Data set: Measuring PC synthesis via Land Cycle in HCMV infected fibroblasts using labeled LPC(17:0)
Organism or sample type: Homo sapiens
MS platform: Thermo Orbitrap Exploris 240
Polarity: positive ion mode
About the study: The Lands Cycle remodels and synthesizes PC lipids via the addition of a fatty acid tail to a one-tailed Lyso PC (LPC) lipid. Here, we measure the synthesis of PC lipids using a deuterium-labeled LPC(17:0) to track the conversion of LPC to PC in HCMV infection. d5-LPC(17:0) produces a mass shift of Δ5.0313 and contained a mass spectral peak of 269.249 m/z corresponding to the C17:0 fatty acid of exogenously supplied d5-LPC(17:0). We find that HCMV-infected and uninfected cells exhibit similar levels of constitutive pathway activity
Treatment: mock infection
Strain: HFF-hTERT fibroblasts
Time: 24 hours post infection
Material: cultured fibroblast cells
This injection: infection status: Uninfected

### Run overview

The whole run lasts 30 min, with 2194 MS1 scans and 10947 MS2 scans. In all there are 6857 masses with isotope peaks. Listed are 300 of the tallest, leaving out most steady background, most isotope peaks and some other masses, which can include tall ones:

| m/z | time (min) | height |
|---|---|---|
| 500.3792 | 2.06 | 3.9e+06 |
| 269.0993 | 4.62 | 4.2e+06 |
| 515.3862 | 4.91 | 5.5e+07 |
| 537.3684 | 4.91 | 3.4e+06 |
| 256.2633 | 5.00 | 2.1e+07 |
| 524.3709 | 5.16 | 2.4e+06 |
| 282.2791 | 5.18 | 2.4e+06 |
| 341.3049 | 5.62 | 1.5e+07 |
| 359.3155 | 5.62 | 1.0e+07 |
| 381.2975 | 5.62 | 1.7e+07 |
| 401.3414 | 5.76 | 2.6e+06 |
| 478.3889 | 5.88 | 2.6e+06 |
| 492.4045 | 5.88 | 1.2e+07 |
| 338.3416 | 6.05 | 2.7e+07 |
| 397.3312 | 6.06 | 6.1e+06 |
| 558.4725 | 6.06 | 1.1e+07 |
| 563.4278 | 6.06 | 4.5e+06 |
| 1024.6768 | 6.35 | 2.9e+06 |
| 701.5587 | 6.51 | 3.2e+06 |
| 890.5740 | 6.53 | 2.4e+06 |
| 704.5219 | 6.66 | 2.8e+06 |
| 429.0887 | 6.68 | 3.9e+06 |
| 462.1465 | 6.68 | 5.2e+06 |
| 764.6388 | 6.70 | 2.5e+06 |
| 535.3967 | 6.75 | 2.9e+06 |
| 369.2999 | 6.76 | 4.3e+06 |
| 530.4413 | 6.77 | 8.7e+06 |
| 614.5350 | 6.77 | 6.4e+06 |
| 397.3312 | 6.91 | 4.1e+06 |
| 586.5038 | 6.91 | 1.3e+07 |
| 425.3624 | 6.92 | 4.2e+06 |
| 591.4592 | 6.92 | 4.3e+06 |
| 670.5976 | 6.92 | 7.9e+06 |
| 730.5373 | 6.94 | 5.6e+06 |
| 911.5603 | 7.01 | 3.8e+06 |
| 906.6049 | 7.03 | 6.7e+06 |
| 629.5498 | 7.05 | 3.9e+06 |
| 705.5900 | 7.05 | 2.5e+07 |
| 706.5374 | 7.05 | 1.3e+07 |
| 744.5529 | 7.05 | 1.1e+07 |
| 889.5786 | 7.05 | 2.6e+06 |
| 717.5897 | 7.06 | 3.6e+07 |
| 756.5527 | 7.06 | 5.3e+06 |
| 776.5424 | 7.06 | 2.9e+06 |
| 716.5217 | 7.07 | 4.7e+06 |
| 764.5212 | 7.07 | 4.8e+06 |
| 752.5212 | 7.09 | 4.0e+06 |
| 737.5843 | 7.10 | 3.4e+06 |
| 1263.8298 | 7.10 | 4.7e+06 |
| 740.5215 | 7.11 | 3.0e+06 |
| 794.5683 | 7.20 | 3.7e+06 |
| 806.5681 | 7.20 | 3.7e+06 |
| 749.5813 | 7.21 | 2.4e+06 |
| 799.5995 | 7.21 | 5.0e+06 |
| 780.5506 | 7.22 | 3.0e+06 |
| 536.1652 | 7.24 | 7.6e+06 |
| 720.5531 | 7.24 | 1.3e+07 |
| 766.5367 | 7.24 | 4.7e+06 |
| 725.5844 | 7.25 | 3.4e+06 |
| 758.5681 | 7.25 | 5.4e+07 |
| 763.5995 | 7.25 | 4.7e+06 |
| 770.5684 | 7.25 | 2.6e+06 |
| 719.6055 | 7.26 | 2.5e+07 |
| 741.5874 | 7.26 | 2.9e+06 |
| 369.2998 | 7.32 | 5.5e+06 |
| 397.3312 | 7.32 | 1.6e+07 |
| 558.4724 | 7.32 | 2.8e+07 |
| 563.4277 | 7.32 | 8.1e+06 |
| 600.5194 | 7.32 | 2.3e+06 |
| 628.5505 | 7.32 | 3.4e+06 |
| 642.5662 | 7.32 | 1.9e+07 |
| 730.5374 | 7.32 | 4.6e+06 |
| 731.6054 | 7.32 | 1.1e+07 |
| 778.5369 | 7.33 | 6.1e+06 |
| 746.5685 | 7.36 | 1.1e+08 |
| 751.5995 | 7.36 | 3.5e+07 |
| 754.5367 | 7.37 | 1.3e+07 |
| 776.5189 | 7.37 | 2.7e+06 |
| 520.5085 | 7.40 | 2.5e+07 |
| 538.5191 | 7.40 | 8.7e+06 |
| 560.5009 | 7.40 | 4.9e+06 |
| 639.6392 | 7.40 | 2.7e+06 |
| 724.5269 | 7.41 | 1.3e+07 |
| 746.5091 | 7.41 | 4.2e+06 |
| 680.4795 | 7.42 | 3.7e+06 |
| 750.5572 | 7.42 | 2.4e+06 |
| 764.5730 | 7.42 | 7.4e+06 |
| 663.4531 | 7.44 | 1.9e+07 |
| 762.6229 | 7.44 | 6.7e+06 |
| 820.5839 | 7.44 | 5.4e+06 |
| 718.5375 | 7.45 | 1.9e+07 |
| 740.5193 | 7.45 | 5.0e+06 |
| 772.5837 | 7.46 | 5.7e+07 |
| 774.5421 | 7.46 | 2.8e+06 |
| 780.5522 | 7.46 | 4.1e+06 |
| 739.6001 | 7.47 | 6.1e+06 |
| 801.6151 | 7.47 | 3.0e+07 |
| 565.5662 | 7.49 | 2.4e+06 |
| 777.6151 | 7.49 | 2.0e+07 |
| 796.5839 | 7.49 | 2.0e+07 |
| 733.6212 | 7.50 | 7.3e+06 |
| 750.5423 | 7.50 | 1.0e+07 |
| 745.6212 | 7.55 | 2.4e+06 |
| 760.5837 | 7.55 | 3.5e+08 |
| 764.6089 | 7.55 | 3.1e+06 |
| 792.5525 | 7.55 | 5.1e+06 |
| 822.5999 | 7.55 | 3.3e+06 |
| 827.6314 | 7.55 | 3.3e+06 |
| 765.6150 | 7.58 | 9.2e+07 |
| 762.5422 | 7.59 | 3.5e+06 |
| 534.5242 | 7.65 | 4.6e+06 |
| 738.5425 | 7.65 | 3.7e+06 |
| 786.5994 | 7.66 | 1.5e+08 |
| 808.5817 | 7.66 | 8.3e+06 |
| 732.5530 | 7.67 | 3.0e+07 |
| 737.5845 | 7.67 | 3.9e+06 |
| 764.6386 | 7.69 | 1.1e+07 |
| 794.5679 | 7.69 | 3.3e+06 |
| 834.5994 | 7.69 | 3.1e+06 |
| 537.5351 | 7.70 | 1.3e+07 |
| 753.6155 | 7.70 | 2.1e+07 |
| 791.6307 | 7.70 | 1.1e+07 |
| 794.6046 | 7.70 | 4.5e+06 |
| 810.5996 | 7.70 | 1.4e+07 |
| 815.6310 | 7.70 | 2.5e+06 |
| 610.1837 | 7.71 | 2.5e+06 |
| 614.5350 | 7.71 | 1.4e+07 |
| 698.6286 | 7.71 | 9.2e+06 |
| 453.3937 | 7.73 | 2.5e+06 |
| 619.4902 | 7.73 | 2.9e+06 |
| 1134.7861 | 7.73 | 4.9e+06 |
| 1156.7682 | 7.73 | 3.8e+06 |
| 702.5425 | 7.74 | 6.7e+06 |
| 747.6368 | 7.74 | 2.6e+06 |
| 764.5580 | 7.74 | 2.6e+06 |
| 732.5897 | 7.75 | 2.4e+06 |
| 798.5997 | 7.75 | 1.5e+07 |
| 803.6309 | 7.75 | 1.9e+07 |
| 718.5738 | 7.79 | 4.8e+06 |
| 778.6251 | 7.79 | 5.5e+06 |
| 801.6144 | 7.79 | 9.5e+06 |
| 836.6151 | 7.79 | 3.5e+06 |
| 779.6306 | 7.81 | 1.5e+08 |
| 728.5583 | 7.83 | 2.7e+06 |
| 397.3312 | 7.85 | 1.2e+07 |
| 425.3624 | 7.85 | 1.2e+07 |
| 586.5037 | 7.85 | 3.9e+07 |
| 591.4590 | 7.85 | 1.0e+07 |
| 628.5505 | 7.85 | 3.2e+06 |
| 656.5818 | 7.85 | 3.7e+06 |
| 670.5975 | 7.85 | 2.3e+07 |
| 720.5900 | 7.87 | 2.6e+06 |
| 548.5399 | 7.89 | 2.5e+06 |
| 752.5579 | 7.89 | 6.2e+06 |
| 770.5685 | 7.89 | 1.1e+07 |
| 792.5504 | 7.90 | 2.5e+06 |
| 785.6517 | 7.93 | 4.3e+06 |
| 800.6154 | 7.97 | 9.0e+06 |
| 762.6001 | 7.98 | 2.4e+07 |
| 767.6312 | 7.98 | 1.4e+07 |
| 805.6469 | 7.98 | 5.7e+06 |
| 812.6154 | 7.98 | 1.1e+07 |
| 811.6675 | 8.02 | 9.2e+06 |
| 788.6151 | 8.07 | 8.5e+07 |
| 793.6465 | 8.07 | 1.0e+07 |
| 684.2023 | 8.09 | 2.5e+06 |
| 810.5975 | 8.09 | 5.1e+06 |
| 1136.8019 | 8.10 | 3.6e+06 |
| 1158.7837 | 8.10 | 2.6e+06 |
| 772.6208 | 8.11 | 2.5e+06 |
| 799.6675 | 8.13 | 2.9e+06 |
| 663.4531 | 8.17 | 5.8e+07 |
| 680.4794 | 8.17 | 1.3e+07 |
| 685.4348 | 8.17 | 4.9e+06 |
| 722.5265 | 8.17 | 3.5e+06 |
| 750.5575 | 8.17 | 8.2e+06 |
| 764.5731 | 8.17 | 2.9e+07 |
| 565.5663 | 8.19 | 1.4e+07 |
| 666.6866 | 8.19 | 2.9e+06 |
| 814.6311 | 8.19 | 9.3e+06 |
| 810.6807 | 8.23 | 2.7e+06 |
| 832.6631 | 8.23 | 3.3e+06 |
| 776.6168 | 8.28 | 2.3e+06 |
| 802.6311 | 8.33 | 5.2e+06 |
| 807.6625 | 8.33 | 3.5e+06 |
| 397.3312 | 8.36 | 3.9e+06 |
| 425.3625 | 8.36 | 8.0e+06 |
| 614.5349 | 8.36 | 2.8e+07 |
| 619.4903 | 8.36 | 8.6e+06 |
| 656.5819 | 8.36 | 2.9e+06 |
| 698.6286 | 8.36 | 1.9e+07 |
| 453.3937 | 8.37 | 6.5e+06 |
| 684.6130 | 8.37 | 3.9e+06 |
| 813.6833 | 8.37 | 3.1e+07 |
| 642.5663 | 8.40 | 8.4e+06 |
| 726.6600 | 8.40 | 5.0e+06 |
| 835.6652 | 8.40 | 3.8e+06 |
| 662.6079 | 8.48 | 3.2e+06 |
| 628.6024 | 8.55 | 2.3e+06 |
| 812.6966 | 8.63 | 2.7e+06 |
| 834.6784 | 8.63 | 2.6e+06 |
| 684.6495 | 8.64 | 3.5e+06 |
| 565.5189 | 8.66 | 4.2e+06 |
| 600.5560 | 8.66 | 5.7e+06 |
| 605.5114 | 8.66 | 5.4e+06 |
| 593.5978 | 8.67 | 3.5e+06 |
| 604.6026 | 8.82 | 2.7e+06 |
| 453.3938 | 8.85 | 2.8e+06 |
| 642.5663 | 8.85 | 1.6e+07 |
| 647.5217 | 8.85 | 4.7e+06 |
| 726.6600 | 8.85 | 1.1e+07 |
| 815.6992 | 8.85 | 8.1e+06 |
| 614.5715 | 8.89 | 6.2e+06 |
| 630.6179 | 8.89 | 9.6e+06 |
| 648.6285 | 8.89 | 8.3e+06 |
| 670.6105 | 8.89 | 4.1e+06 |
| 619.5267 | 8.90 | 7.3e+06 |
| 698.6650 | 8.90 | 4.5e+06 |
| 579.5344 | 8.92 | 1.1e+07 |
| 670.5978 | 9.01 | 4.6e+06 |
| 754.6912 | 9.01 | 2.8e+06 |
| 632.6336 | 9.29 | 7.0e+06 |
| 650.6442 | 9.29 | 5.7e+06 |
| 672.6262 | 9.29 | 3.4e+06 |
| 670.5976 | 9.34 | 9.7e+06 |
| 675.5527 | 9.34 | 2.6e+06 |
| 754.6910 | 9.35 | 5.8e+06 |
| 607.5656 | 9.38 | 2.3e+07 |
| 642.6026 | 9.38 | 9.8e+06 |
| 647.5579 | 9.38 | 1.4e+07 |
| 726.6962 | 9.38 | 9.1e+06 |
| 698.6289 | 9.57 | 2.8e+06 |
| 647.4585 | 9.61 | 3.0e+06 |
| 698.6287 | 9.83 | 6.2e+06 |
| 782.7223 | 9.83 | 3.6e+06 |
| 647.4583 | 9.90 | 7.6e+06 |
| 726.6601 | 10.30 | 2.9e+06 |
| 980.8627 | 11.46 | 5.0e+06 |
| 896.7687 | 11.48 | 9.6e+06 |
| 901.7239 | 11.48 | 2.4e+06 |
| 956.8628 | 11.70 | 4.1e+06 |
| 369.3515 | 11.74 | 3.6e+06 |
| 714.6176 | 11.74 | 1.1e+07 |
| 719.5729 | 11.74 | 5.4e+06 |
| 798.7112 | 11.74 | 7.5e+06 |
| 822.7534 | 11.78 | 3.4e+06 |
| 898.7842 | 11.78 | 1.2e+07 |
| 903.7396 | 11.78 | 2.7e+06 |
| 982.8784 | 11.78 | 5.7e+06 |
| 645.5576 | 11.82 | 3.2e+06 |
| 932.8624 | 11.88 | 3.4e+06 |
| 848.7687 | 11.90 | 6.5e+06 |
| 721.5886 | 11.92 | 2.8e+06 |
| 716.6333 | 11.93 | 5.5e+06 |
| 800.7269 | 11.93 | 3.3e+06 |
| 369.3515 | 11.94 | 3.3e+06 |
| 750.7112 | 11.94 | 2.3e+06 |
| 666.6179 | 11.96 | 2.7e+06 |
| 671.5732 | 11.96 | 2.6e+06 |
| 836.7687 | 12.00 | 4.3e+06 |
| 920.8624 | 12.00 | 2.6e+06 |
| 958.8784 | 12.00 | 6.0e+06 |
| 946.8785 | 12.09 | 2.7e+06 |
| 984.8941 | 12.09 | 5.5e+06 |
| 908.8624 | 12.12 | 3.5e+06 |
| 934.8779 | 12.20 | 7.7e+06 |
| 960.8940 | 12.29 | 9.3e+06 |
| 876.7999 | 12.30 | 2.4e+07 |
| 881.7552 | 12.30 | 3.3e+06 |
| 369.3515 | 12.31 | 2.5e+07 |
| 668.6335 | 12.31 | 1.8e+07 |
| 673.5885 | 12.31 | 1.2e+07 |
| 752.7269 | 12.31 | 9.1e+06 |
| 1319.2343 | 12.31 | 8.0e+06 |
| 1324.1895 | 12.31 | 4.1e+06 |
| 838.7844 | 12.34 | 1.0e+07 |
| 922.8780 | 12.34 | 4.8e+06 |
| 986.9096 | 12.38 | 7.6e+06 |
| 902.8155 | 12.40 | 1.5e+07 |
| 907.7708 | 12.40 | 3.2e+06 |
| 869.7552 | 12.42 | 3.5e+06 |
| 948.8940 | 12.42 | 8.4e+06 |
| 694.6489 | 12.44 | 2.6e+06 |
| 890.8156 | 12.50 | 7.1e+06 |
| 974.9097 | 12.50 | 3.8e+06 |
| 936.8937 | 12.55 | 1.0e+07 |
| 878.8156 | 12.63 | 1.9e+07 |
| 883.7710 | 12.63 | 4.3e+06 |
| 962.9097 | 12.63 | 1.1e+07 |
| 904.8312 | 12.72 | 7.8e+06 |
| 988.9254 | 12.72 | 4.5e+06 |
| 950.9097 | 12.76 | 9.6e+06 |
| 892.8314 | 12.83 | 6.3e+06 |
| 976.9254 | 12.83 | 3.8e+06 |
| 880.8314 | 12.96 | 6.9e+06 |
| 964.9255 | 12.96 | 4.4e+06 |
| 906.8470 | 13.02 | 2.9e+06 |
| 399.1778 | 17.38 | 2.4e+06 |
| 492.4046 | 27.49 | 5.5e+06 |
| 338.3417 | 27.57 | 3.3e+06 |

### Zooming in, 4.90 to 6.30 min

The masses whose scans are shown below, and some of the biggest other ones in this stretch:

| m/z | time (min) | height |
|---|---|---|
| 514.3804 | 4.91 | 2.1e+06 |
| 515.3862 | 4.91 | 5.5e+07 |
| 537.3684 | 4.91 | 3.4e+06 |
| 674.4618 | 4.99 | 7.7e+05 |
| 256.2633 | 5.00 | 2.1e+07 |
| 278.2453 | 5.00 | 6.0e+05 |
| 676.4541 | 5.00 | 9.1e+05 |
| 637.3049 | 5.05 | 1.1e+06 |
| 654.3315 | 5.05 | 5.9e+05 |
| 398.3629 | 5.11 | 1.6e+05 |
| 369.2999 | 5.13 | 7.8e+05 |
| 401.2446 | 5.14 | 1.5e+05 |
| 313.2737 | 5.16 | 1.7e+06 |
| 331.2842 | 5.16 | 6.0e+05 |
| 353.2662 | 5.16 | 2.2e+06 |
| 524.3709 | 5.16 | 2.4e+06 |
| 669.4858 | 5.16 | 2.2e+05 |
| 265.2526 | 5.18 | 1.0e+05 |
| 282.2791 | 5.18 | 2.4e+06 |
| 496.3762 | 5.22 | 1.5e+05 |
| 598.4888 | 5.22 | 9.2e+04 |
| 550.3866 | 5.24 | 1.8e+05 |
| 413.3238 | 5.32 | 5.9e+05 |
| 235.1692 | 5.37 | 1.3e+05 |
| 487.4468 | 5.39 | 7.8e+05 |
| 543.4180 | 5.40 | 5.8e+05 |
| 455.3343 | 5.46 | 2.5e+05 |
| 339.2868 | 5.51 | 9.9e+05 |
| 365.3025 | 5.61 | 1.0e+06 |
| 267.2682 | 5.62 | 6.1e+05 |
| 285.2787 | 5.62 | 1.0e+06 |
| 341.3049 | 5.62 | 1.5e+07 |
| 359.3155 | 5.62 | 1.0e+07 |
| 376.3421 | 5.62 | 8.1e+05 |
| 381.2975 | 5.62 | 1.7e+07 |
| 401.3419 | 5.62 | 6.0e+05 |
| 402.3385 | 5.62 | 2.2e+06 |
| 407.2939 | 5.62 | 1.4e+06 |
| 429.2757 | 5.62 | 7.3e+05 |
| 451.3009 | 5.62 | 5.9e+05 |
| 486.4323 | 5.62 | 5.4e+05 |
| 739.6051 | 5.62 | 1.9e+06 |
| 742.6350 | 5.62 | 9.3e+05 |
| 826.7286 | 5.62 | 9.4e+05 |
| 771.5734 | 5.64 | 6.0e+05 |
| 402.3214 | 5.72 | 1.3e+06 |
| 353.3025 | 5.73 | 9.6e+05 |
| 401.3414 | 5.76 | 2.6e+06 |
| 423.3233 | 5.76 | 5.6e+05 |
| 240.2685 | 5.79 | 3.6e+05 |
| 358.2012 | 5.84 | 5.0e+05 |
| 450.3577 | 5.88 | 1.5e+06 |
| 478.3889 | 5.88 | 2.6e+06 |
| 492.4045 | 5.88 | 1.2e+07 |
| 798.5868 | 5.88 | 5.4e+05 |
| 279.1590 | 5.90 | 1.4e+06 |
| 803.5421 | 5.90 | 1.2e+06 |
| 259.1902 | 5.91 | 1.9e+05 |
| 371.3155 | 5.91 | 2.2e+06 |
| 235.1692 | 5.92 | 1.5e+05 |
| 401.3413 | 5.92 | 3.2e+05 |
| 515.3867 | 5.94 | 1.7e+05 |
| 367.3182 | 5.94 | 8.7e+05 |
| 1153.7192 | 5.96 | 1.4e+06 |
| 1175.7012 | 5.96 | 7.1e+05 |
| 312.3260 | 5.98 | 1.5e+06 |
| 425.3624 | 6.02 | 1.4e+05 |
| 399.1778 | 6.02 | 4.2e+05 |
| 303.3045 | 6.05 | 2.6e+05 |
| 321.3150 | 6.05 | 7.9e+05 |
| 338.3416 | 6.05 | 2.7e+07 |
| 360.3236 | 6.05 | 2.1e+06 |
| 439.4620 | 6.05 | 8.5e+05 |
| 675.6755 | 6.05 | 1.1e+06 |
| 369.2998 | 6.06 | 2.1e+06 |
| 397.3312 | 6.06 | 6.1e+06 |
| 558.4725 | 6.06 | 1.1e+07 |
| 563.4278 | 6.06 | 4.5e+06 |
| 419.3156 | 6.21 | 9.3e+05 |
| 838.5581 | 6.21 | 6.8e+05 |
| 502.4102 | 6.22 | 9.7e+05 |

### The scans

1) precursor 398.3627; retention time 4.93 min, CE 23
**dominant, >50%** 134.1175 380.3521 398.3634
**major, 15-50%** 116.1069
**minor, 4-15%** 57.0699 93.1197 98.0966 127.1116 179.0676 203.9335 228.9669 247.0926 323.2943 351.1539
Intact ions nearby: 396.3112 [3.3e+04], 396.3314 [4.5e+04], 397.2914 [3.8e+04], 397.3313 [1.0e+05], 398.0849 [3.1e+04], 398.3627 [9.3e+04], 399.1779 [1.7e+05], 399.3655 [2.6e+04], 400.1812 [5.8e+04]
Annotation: A weak lead: FA 18:1 amide of diisopropanolamine, C24H47NO3, [M+H]+.
Assigned peaks:
- m/z 57.0699 C4H9+
- m/z 98.0966 C6H12N+
- m/z 116.1069 C6H14NO+
- m/z 127.1116 C8H15O+
- m/z 134.1175 C6H16NO2+
- m/z 323.2943 C21H39O2+
- m/z 380.3521 C24H46NO2+
- m/z 398.3634 precursor

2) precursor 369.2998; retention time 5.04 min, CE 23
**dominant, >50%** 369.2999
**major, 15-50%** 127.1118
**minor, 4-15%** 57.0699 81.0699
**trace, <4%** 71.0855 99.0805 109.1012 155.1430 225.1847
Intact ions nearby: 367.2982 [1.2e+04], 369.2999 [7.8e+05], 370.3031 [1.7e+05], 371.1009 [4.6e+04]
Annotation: Ion formula C22H41O4+; adduct and structure open. Likely class: Fatty Acyls.
Assigned peaks:
- m/z 57.0699 C4H9+
- m/z 71.0855 C5H11+
- m/z 81.0699 C6H9+
- m/z 99.0805 C6H11O+
- m/z 109.1012 C8H13+
- m/z 127.1118 C8H15O+
- m/z 155.1430 C10H19O+
- m/z 225.1847 C14H25O2+
- m/z 369.2999 precursor

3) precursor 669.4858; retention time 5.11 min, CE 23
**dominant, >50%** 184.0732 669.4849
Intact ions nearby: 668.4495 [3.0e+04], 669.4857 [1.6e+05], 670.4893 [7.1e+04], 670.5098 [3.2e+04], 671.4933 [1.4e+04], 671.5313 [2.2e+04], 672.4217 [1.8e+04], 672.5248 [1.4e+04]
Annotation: Ranked ion formulas (unconfirmed): C45H65O4+ 0.09.

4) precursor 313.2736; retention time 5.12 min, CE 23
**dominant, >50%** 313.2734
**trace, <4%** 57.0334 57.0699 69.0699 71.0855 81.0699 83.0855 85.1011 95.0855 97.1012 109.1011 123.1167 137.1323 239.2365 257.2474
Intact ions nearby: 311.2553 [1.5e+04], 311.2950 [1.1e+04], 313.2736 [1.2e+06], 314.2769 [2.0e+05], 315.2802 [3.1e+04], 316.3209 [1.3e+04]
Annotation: Lipid MG 16:0 (C19H38O4, [M+H-H2O]+); chains and positions are not fixed.
Assigned peaks:
- m/z 57.0334 C3H5O+
- m/z 57.0699 C4H9+
- m/z 69.0699 C5H9+
- m/z 71.0855 C5H11+
- m/z 81.0699 C6H9+
- m/z 83.0855 C6H11+
- m/z 85.1011 C6H13+
- m/z 95.0855 C7H11+
- m/z 97.1012 C7H13+
- m/z 109.1011 C8H13+
- m/z 123.1167 C9H15+
- m/z 137.1323 C10H17+
- m/z 239.2365 C16H31O+
- m/z 257.2474 C16H33O2+
- m/z 313.2734 precursor

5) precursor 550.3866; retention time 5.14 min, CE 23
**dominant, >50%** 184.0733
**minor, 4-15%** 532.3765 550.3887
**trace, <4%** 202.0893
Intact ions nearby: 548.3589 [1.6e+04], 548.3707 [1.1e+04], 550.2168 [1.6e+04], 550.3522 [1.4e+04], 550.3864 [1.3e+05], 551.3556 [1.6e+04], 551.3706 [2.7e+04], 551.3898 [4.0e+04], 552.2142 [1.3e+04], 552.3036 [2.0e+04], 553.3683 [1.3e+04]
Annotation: Lipid LPC 20:1 (C28H56NO7P, [M+H]+); chains and positions are not fixed.
Assigned peaks:
- m/z 184.0733 C5H15NO4P+
- m/z 532.3765 C28H55NO6P+
- m/z 550.3887 precursor

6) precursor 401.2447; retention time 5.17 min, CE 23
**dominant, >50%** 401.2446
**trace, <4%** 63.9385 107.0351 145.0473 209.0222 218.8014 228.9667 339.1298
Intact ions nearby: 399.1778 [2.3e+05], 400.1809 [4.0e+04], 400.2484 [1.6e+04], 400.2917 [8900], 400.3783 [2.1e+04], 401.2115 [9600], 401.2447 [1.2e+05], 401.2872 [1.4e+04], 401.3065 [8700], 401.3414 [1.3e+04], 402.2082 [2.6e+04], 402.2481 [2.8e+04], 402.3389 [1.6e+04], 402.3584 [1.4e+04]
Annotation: Ion formula probably C21H38O5P+.

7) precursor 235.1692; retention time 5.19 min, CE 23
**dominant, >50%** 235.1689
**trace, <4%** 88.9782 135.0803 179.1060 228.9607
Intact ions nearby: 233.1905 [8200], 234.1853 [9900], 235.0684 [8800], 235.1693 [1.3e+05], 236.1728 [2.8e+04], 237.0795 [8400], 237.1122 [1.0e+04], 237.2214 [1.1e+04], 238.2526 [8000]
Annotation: Ion formula C15H23O2+; adduct and structure open.
Assigned peaks:
- m/z 135.0803 C9H11O+
- m/z 179.1060 C11H15O2+
- m/z 235.1689 precursor

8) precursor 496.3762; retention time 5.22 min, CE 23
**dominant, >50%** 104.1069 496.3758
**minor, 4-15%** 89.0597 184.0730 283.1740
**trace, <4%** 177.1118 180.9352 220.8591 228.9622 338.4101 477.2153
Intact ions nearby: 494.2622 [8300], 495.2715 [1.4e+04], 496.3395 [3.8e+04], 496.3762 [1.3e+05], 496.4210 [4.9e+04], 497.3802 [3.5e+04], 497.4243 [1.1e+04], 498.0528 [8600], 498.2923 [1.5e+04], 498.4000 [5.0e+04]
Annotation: C25H55NO6P+; most likely C25H54NO6P as [M+H]+. No structure assigned. Likely class: Glycerophospholipids.
Assigned peaks:
- m/z 104.1069 C5H14NO+
- m/z 184.0730 C5H15NO4P+
- m/z 496.3758 precursor
Candidates for C25H54NO6P [M+H]+, with the chance of each:
- 1-O-Hexadecyl-2-O-methyl-rac-glycero-3-phosphocholine, CCCCCCCCCCCCCCCCOCC(COP(=O)([O-])OCC[N+](C)(C)C)OC: 10%
- 1-O-hexadecyl-2-C-methyl-3-phosphatidylcholine, CCCCCCCCCCCCCCCCOCC(C)(O)COP(=O)([O-])OCC[N+](C)(C)C: 6%
- something else: 84%

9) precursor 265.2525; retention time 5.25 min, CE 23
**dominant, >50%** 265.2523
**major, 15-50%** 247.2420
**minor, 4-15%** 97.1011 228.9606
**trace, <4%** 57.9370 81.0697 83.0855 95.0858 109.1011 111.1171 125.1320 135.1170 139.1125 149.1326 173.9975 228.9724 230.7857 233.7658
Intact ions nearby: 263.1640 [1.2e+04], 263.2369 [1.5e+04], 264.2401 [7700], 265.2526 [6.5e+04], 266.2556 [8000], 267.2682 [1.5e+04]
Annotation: Ion formula C18H33O+; adduct and structure open. Likely class: Fatty Acyls.
Assigned peaks:
- m/z 81.0697 C6H9+
- m/z 83.0855 C6H11+
- m/z 95.0858 C7H11+
- m/z 97.1011 C7H13+
- m/z 109.1011 C8H13+
- m/z 111.1171 C8H15+
- m/z 125.1320 C9H17+
- m/z 135.1170 C10H15+
- m/z 139.1125 C9H15O+
- m/z 149.1326 C11H17+
- m/z 247.2420 C18H31+
- m/z 265.2523 precursor

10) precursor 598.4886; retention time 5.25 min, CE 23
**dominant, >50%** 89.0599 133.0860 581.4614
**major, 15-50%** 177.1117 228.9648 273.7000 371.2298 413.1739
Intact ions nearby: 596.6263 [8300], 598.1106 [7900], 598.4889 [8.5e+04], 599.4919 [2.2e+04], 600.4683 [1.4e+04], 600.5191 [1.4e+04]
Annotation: C31H68NO9+; most likely C31H64O9 as [M+NH4]+. No structure assigned. Likely class: Organooxygen compounds.
Assigned peaks:
- m/z 581.4614 C31H65O9+
Candidates for C31H64O9 [M+NH4]+, with the chance of each:
- CCCCCCCCCCCCCCCOCCOCCOCCOCCOCCOCCOCCOCCO: 37%
- CC(C)CCCC(C)CCCC(C)CCOCCOCCOCCOCCOCCOCCOCCOCCO: 3%
- something else: 60%

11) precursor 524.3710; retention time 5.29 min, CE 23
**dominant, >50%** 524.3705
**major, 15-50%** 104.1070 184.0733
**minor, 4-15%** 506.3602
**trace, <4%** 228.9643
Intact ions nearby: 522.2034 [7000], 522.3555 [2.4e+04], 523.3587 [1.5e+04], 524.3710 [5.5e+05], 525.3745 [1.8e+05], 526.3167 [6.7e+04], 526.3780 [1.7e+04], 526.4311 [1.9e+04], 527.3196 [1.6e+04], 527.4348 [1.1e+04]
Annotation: Level 3: LPC 18:0 | C26H54NO7P | [M+H]+. The spectrum gives chain length, not branching or attachment site.
Assigned peaks:
- m/z 104.1070 C5H14NO+
- m/z 184.0733 C5H15NO4P+
- m/z 506.3602 C26H53NO6P+
- m/z 524.3705 precursor

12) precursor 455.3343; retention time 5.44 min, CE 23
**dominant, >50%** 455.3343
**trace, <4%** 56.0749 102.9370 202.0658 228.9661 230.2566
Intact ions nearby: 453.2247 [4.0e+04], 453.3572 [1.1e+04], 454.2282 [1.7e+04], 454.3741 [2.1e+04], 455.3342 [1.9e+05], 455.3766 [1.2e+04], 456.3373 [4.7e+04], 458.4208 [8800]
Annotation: Ion formula probably C30H45O3+. What was isolated is the M+2 isotope of that ion.

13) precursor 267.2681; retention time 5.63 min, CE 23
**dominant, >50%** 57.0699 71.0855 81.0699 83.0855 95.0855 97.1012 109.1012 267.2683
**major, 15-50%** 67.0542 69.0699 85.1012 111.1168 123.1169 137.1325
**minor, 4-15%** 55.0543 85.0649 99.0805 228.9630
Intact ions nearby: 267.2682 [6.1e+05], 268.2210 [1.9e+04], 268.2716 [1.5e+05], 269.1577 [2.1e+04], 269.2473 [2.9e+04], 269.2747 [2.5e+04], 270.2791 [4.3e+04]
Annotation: Ion formula C18H35O+; adduct and structure open. Likely class: Fatty Acyls.
Assigned peaks:
- m/z 55.0543 C4H7+
- m/z 57.0699 C4H9+
- m/z 67.0542 C5H7+
- m/z 69.0699 C5H9+
- m/z 71.0855 C5H11+
- m/z 81.0699 C6H9+
- m/z 83.0855 C6H11+
- m/z 85.0649 C5H9O+
- m/z 85.1012 C6H13+
- m/z 95.0855 C7H11+
- m/z 97.1012 C7H13+
- m/z 99.0805 C6H11O+
- m/z 109.1012 C8H13+
- m/z 111.1168 C8H15+
- m/z 123.1169 C9H15+
- m/z 137.1325 C10H17+
- m/z 267.2683 precursor

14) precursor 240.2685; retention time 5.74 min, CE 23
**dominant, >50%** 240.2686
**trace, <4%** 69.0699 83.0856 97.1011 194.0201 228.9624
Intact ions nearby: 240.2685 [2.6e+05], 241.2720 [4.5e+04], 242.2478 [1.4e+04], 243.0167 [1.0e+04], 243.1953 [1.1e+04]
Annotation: Ion formula C16H34N+; adduct and structure open.
Assigned peaks:
- m/z 69.0699 C5H9+
- m/z 83.0856 C6H11+
- m/z 97.1011 C7H13+
- m/z 240.2686 precursor

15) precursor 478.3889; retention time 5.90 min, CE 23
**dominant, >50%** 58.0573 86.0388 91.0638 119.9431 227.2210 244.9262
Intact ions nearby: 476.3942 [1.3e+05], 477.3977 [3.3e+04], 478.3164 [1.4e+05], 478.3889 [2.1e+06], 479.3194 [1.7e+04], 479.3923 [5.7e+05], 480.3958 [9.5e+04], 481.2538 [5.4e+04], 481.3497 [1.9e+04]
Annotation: Ion formula probably C29H52NO4+. Much of the strong signal is not assigned to this ion.

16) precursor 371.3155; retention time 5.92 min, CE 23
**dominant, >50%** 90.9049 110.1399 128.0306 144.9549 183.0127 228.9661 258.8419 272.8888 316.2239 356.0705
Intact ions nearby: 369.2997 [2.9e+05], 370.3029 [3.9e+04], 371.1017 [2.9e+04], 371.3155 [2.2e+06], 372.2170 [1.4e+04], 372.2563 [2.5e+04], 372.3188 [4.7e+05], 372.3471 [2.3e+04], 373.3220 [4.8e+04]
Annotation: Ion formula probably C22H43O4+. A better scan would help confirm this. Much of the strong signal is not assigned to this ion.

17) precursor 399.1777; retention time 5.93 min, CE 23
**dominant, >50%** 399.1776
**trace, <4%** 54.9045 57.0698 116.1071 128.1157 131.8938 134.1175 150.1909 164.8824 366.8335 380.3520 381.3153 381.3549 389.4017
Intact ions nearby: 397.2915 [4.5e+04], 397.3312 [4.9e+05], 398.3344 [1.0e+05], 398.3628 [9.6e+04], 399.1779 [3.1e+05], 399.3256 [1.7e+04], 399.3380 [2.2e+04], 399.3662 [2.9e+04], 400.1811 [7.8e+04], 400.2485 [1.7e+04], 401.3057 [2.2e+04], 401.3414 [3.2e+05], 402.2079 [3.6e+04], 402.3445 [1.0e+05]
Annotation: No confident match or formula.

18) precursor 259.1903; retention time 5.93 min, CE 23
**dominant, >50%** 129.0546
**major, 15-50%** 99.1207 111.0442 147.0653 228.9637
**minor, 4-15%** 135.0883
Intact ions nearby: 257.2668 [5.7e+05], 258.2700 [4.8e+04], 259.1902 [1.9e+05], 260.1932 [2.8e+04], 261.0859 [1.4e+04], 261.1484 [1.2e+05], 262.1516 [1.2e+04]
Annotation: C14H27O4+; most likely C14H26O4 as [M+H]+. No structure assigned. Likely class: Fatty Acyls.
Assigned peaks:
- m/z 111.0442 C6H7O2+
- m/z 129.0546 C6H9O3+
- m/z 147.0653 C6H11O4+
Candidates for C14H26O4 [M+H]+, with the chance of each:
- Diisobutyl adipate, CC(C)COC(=O)CCCCC(=O)OCC(C)C: 29%
- dibutyladipate, CCCCOC(=O)CCCCC(=O)OCCCC: 7%
- Mono(2-ethylhexyl) adipate, CCCCC(CC)COC(=O)CCCCC(=O)O: 5%
- something else: 59%

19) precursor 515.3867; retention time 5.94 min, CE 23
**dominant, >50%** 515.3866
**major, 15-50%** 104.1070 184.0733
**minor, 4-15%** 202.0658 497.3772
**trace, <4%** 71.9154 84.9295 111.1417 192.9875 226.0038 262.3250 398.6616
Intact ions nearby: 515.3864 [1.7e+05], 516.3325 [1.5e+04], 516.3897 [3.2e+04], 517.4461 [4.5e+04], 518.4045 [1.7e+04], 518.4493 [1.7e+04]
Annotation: Precursor loses H2O to 497.3772.

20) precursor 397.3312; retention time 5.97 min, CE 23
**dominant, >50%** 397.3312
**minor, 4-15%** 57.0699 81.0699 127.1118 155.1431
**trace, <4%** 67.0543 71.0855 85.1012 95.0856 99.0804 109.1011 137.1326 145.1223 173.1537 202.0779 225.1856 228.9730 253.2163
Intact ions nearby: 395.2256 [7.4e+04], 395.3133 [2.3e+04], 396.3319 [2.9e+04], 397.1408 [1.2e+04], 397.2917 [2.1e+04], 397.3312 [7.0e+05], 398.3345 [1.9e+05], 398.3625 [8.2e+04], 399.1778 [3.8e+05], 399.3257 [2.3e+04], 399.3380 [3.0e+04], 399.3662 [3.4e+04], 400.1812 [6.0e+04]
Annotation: Ion formula C24H45O4+; adduct and structure open. Likely class: Fatty Acyls.
Assigned peaks:
- m/z 57.0699 C4H9+
- m/z 67.0543 C5H7+
- m/z 71.0855 C5H11+
- m/z 81.0699 C6H9+
- m/z 85.1012 C6H13+
- m/z 95.0856 C7H11+
- m/z 99.0804 C6H11O+
- m/z 109.1011 C8H13+
- m/z 127.1118 C8H15O+
- m/z 137.1326 C10H17+
- m/z 145.1223 C8H17O2+
- m/z 155.1431 C10H19O+
- m/z 173.1537 C10H21O2+
- m/z 225.1856 C14H25O2+
- m/z 253.2163 C16H29O2+
- m/z 397.3312 precursor
Candidates for C24H46O5 [M+H-H2O]+, with the chance of each:
- [2-(hydroxymethyl)-2-(octanoyloxymethyl)butyl] decanoate, CCCCCCCCCC(=O)OCC(CC)(CO)COC(=O)CCCCCCC: 18%
- something else: 82%

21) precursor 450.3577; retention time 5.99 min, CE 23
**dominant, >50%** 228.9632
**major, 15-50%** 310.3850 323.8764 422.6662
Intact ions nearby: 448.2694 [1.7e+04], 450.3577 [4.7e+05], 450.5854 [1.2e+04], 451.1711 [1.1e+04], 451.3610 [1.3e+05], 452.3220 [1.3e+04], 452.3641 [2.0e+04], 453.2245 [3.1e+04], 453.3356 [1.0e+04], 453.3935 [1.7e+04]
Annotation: Ion formula probably C27H48NO4+. Much of the strong signal is not assigned to this ion.

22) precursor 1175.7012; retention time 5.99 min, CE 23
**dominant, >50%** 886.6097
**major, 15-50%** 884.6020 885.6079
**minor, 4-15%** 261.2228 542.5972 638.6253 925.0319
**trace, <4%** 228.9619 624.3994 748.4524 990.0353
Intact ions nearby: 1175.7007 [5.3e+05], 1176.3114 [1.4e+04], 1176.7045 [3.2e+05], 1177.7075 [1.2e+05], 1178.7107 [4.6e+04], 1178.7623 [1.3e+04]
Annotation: Tentatively GM3 d18:1/16:0, CCCCCCCCCCCCCC=CC(O)C(COC1OC(CO)C(OC2OC(CO)C(O)C(OC3(C(=O)O)CC(O)C(NC(C)=O)C(C(O)C(O)CO)O3)C2O)C(O)C1O)NC(=O)CCCCCCCCCCCCCCC or a related isomer (C57H104N2O21, [M+Na]+). Likely class: Sphingolipids. This ion alone may not settle the call.
Assigned peaks:
- m/z 885.6079 C50H86NaO11+
- m/z 886.6097 C44H88NO16+

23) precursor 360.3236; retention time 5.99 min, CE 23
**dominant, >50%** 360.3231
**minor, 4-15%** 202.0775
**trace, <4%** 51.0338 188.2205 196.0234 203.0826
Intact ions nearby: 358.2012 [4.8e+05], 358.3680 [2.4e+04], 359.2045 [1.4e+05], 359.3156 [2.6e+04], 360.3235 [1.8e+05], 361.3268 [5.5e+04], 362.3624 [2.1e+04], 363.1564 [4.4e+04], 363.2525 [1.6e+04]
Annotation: Ion formula C22H43NNaO+; adduct and structure open. This ion alone may not settle the call.

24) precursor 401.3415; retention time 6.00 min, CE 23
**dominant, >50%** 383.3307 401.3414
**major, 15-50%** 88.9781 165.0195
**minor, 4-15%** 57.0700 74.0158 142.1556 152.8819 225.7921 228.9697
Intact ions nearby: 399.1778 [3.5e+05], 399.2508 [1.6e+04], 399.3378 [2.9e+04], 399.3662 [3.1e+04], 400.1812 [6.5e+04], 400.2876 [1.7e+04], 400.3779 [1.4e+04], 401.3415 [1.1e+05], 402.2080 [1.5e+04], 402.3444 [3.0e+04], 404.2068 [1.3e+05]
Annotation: Ion formula probably C27H45O2+.
Assigned peaks:
- m/z 57.0700 C4H9+
- m/z 383.3307 C27H43O+
- m/z 401.3414 precursor
Candidates for C27H44O2 [M+H]+, with the chance of each:
- CC(C)CCCC(C)C1CCC2C3=C(CCC21C)C1(C)CCC(O)CC1CC3=O: 27%
- CC(C)CCCC(C)C1CCC2C3=C(C(=O)CC21C)C1(C)CCC(O)CC1CC3: 8%
- CC(C)CCCC(C)C1CCC2=C3C(=O)CC4CC(O)CCC4(C)C3CCC21C: 7%
- Colestolone, CC(C)CCCC(C)C1CC(=O)C2=C3CCC4CC(O)CCC4(C)C3CCC21C: 6%
- something else: 52%

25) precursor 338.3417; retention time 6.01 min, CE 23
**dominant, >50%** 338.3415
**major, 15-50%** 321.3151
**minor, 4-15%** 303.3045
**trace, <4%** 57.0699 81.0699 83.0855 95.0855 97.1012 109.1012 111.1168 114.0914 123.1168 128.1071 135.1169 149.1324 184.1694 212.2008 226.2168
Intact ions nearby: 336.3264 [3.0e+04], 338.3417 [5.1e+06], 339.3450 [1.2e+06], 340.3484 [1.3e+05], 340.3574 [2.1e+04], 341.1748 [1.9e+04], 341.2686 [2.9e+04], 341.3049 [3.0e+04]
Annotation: Appears at about the same time as scan 23, and together they fit one molecule, C22H43NO, as [M+Na]+ there and [M+H]+ here. The ion is then C22H44NO+.
Assigned peaks:
- m/z 57.0699 C4H9+
- m/z 81.0699 C6H9+
- m/z 83.0855 C6H11+
- m/z 95.0855 C7H11+
- m/z 97.1012 C7H13+
- m/z 109.1012 C8H13+
- m/z 111.1168 C8H15+
- m/z 114.0914 C6H12NO+
- m/z 123.1168 C9H15+
- m/z 128.1071 C7H14NO+
- m/z 135.1169 C10H15+
- m/z 149.1324 C11H17+
- m/z 184.1694 C11H22NO+
- m/z 212.2008 C13H26NO+
- m/z 226.2168 C14H28NO+
- m/z 303.3045 C22H39+
- m/z 321.3151 C22H41O+
- m/z 338.3415 precursor

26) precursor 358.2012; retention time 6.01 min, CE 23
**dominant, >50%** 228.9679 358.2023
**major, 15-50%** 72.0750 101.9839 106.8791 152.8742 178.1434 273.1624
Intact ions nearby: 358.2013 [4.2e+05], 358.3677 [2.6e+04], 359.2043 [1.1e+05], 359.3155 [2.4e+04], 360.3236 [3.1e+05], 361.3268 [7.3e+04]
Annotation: Ion formula C21H28NO4+; adduct and structure open. A better scan would help confirm this.

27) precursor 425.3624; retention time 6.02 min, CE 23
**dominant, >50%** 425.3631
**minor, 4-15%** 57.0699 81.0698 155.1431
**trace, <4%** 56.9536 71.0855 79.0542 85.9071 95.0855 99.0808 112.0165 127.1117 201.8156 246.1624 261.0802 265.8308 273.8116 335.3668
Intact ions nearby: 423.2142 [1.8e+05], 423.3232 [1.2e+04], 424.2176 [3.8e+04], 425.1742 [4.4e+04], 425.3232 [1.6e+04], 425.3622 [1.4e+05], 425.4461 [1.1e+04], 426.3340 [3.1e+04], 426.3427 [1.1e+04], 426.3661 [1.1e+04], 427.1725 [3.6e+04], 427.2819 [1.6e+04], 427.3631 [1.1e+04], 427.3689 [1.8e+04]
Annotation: Ion formula C26H49O4+; adduct and structure open.
Assigned peaks:
- m/z 57.0699 C4H9+
- m/z 71.0855 C5H11+
- m/z 79.0542 C6H7+
- m/z 81.0698 C6H9+
- m/z 95.0855 C7H11+
- m/z 99.0808 C6H11O+
- m/z 127.1117 C8H15O+
- m/z 155.1431 C10H19O+
- m/z 335.3668 C24H47+
- m/z 425.3631 precursor

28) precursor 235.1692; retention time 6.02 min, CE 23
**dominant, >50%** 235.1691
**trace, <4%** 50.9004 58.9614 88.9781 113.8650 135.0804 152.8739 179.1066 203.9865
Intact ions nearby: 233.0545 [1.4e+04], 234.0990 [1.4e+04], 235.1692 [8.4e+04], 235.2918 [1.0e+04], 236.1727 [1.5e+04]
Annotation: Ion formula probably C15H23O2+.

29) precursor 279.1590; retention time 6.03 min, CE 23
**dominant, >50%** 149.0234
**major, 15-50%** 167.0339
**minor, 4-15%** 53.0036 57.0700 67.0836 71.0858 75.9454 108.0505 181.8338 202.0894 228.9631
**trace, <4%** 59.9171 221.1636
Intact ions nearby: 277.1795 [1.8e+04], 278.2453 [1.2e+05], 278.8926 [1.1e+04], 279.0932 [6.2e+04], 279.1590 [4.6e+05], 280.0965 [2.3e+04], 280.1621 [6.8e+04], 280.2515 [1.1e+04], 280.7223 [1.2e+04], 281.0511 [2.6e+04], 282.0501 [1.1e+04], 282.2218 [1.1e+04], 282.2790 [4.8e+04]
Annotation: C16H23O4+; most likely C16H22O4 as [M+H]+. No structure assigned. Likely class: Benzene and substituted derivatives. A better scan would help confirm this.
Assigned peaks:
- m/z 57.0700 C4H9+
- m/z 71.0858 C5H11+
- m/z 149.0234 C8H5O3+
- m/z 167.0339 C8H7O4+

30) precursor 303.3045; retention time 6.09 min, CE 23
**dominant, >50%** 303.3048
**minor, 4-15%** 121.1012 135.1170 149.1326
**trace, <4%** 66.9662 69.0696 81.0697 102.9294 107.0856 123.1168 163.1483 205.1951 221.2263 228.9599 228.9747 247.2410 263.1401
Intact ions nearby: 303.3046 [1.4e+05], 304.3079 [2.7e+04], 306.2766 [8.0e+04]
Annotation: Ion formula C22H39+; adduct and structure open.
Assigned peaks:
- m/z 69.0696 C5H9+
- m/z 81.0697 C6H9+
- m/z 107.0856 C8H11+
- m/z 121.1012 C9H13+
- m/z 123.1168 C9H15+
- m/z 135.1170 C10H15+
- m/z 149.1326 C11H17+
- m/z 163.1483 C12H19+
- m/z 205.1951 C15H25+
- m/z 221.2263 C16H29+
- m/z 247.2410 C18H31+
- m/z 303.3048 precursor
Candidates for C22H40O [M+H-H2O]+, with the chance of each:
- 2-dodecyl-3-[(2Z,5Z)-octa-2,5-dienyl]oxirane, CCC=CCC=CCC1OC1CCCCCCCCCCCC: 19%
- 2-ethyl-3-[(2Z,5Z)-octadeca-2,5-dienyl]oxirane, CCCCCCCCCCCCC=CCC=CCC1OC1CC: 14%
- 2-pentadec-2-enyl-3-pent-2-enyloxirane, CCC=CCC1OC1CC=CCCCCCCCCCCCC: 11%
- C#CC(O)C=CCCCCCCCCCCCCCCCCC (in silico): 4%
- something else: 52%

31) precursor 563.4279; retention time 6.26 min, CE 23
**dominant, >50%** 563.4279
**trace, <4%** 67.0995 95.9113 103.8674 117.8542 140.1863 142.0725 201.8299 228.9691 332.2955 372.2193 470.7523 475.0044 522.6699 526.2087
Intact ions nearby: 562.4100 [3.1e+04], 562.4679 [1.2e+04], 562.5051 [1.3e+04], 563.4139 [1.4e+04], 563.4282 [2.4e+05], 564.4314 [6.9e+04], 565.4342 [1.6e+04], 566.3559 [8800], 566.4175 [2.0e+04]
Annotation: Ion formula probably C32H60NaO6+. A better scan would help confirm this.

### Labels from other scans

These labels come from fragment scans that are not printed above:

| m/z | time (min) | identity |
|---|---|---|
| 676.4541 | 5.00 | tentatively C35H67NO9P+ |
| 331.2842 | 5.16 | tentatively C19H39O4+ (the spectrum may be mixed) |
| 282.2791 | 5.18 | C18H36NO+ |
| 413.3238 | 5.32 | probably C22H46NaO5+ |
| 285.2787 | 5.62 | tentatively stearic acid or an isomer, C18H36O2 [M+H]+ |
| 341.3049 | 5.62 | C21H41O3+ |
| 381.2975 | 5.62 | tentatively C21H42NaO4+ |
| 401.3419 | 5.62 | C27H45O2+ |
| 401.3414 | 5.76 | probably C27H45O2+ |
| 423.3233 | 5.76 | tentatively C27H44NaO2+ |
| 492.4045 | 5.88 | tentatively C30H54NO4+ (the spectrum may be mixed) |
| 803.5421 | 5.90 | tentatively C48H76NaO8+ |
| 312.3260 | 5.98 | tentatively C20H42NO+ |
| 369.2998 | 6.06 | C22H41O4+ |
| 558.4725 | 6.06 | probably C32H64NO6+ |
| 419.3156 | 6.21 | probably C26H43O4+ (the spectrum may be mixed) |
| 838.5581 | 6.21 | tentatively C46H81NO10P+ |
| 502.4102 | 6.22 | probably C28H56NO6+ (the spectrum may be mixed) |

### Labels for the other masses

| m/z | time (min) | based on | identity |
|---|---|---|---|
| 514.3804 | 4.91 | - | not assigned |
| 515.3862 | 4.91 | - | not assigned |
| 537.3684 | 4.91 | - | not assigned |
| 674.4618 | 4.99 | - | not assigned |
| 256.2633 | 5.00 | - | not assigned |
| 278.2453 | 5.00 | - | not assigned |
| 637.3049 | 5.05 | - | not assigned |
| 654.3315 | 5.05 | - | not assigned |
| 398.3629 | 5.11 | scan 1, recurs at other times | tentatively FA 18:1 amide of diisopropanolamine, C24H47NO3 [M+H]+, usually a lab contaminant (perhaps background, or a peak's tail) |
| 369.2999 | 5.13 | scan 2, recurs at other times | C22H41O4+ (perhaps background, or a peak's tail) |
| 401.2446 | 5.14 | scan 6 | tentatively C21H38O5P+ |
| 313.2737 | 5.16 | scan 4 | MG 16:0, C19H38O4 [M+H-H2O]+ |
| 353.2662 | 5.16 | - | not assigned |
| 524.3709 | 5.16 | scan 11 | LPC 18:0, C26H54NO7P [M+H]+ |
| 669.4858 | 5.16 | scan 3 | not assigned |
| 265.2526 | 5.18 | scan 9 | C18H33O+ |
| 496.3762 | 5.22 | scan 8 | probably C25H54NO6P [M+H]+ |
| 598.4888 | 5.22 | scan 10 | probably C31H64O9 [M+NH4]+ |
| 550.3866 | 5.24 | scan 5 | LPC 20:1, C28H56NO7P [M+H]+ |
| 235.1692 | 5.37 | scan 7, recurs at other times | C15H23O2+ (perhaps background, or a peak's tail) |
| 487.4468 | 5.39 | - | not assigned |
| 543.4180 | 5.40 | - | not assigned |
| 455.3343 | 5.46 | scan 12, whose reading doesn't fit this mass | not assigned |
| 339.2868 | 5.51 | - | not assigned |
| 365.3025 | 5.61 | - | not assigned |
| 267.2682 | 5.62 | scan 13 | C18H35O+ |
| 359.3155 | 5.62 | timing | probably [M+H]+ of the molecule that gives 381.2975 (tentatively C21H42O4) |
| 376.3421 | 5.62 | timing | probably [M+NH4]+ of the molecule that gives 381.2975 (tentatively C21H42O4) |
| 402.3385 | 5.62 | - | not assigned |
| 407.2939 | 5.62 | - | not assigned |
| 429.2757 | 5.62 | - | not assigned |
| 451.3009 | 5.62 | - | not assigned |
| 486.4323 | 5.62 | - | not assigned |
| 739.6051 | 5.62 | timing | probably [2M+Na]+ of the molecule that gives 381.2975 (tentatively C21H42O4) |
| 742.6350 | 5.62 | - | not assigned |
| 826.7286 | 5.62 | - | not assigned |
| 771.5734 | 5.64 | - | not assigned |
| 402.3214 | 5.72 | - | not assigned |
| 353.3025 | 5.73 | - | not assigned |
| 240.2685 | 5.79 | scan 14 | C16H34N+ |
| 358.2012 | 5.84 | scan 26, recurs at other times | probably C21H28NO4+ (perhaps background, or a peak's tail) |
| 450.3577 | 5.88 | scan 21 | tentatively C27H48NO4+ (the spectrum may be mixed) |
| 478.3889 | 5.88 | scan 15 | tentatively C29H52NO4+ (the spectrum may be mixed) |
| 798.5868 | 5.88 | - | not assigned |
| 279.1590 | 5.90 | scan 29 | probably C16H22O4 [M+H]+ |
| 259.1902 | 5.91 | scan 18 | probably C14H26O4 [M+H]+ |
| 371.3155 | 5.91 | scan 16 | tentatively C22H43O4+ (the spectrum may be mixed) |
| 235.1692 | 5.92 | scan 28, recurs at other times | tentatively C15H23O2+ (perhaps background, or a peak's tail) |
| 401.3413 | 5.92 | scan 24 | tentatively C27H45O2+ |
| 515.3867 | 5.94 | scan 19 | not assigned |
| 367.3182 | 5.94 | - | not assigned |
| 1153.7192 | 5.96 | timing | probably [M+H]+ of the molecule that gives 1175.7012 (tentatively GM3 d18:1/16:0 or an isomer) |
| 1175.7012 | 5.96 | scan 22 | tentatively GM3 d18:1/16:0 or an isomer, C57H104N2O21 [M+Na]+ |
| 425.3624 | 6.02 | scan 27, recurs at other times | C26H49O4+ (perhaps background, or a peak's tail) |
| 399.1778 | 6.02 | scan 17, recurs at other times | not assigned (perhaps background, or a peak's tail) |
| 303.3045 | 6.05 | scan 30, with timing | C22H39+, probably an in-source fragment of the molecule that gives 338.3416 (C22H43NO) |
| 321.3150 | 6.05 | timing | probably [M+H-NH3]+ of the molecule that gives 338.3416 (C22H43NO) |
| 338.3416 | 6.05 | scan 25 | C22H44NO+, which with 360.3236, 675.6755, 321.3150 and 303.3045 fits [M+H]+ of C22H43NO |
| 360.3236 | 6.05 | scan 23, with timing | probably [M+Na]+ of the molecule that gives 338.3416 (C22H43NO) |
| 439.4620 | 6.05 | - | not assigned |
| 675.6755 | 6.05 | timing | probably [2M+H]+ of the molecule that gives 338.3416 (C22H43NO) |
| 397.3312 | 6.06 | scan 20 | C24H45O4+ |
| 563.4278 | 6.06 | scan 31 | tentatively C32H60NaO6+ |

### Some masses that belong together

- At 5.62 min, 4 masses probably come from one molecule, C21H42O4: 381.2975 [M+Na]+, 359.3155 [M+H]+, 376.3421 [M+NH4]+ and 739.6051 [2M+Na]+.
- At 5.96 min, 2 masses probably come from one molecule, tentatively GM3 d18:1/16:0 or an isomer (C57H104N2O21): 1175.7012 [M+Na]+ and 1153.7192 [M+H]+.
- At 6.05 min, 5 masses probably come from one molecule, C22H43NO: 338.3416 [M+H]+, 360.3236 [M+Na]+, 675.6755 [2M+H]+, 321.3150 [M+H-NH3]+ and 303.3045 fragment.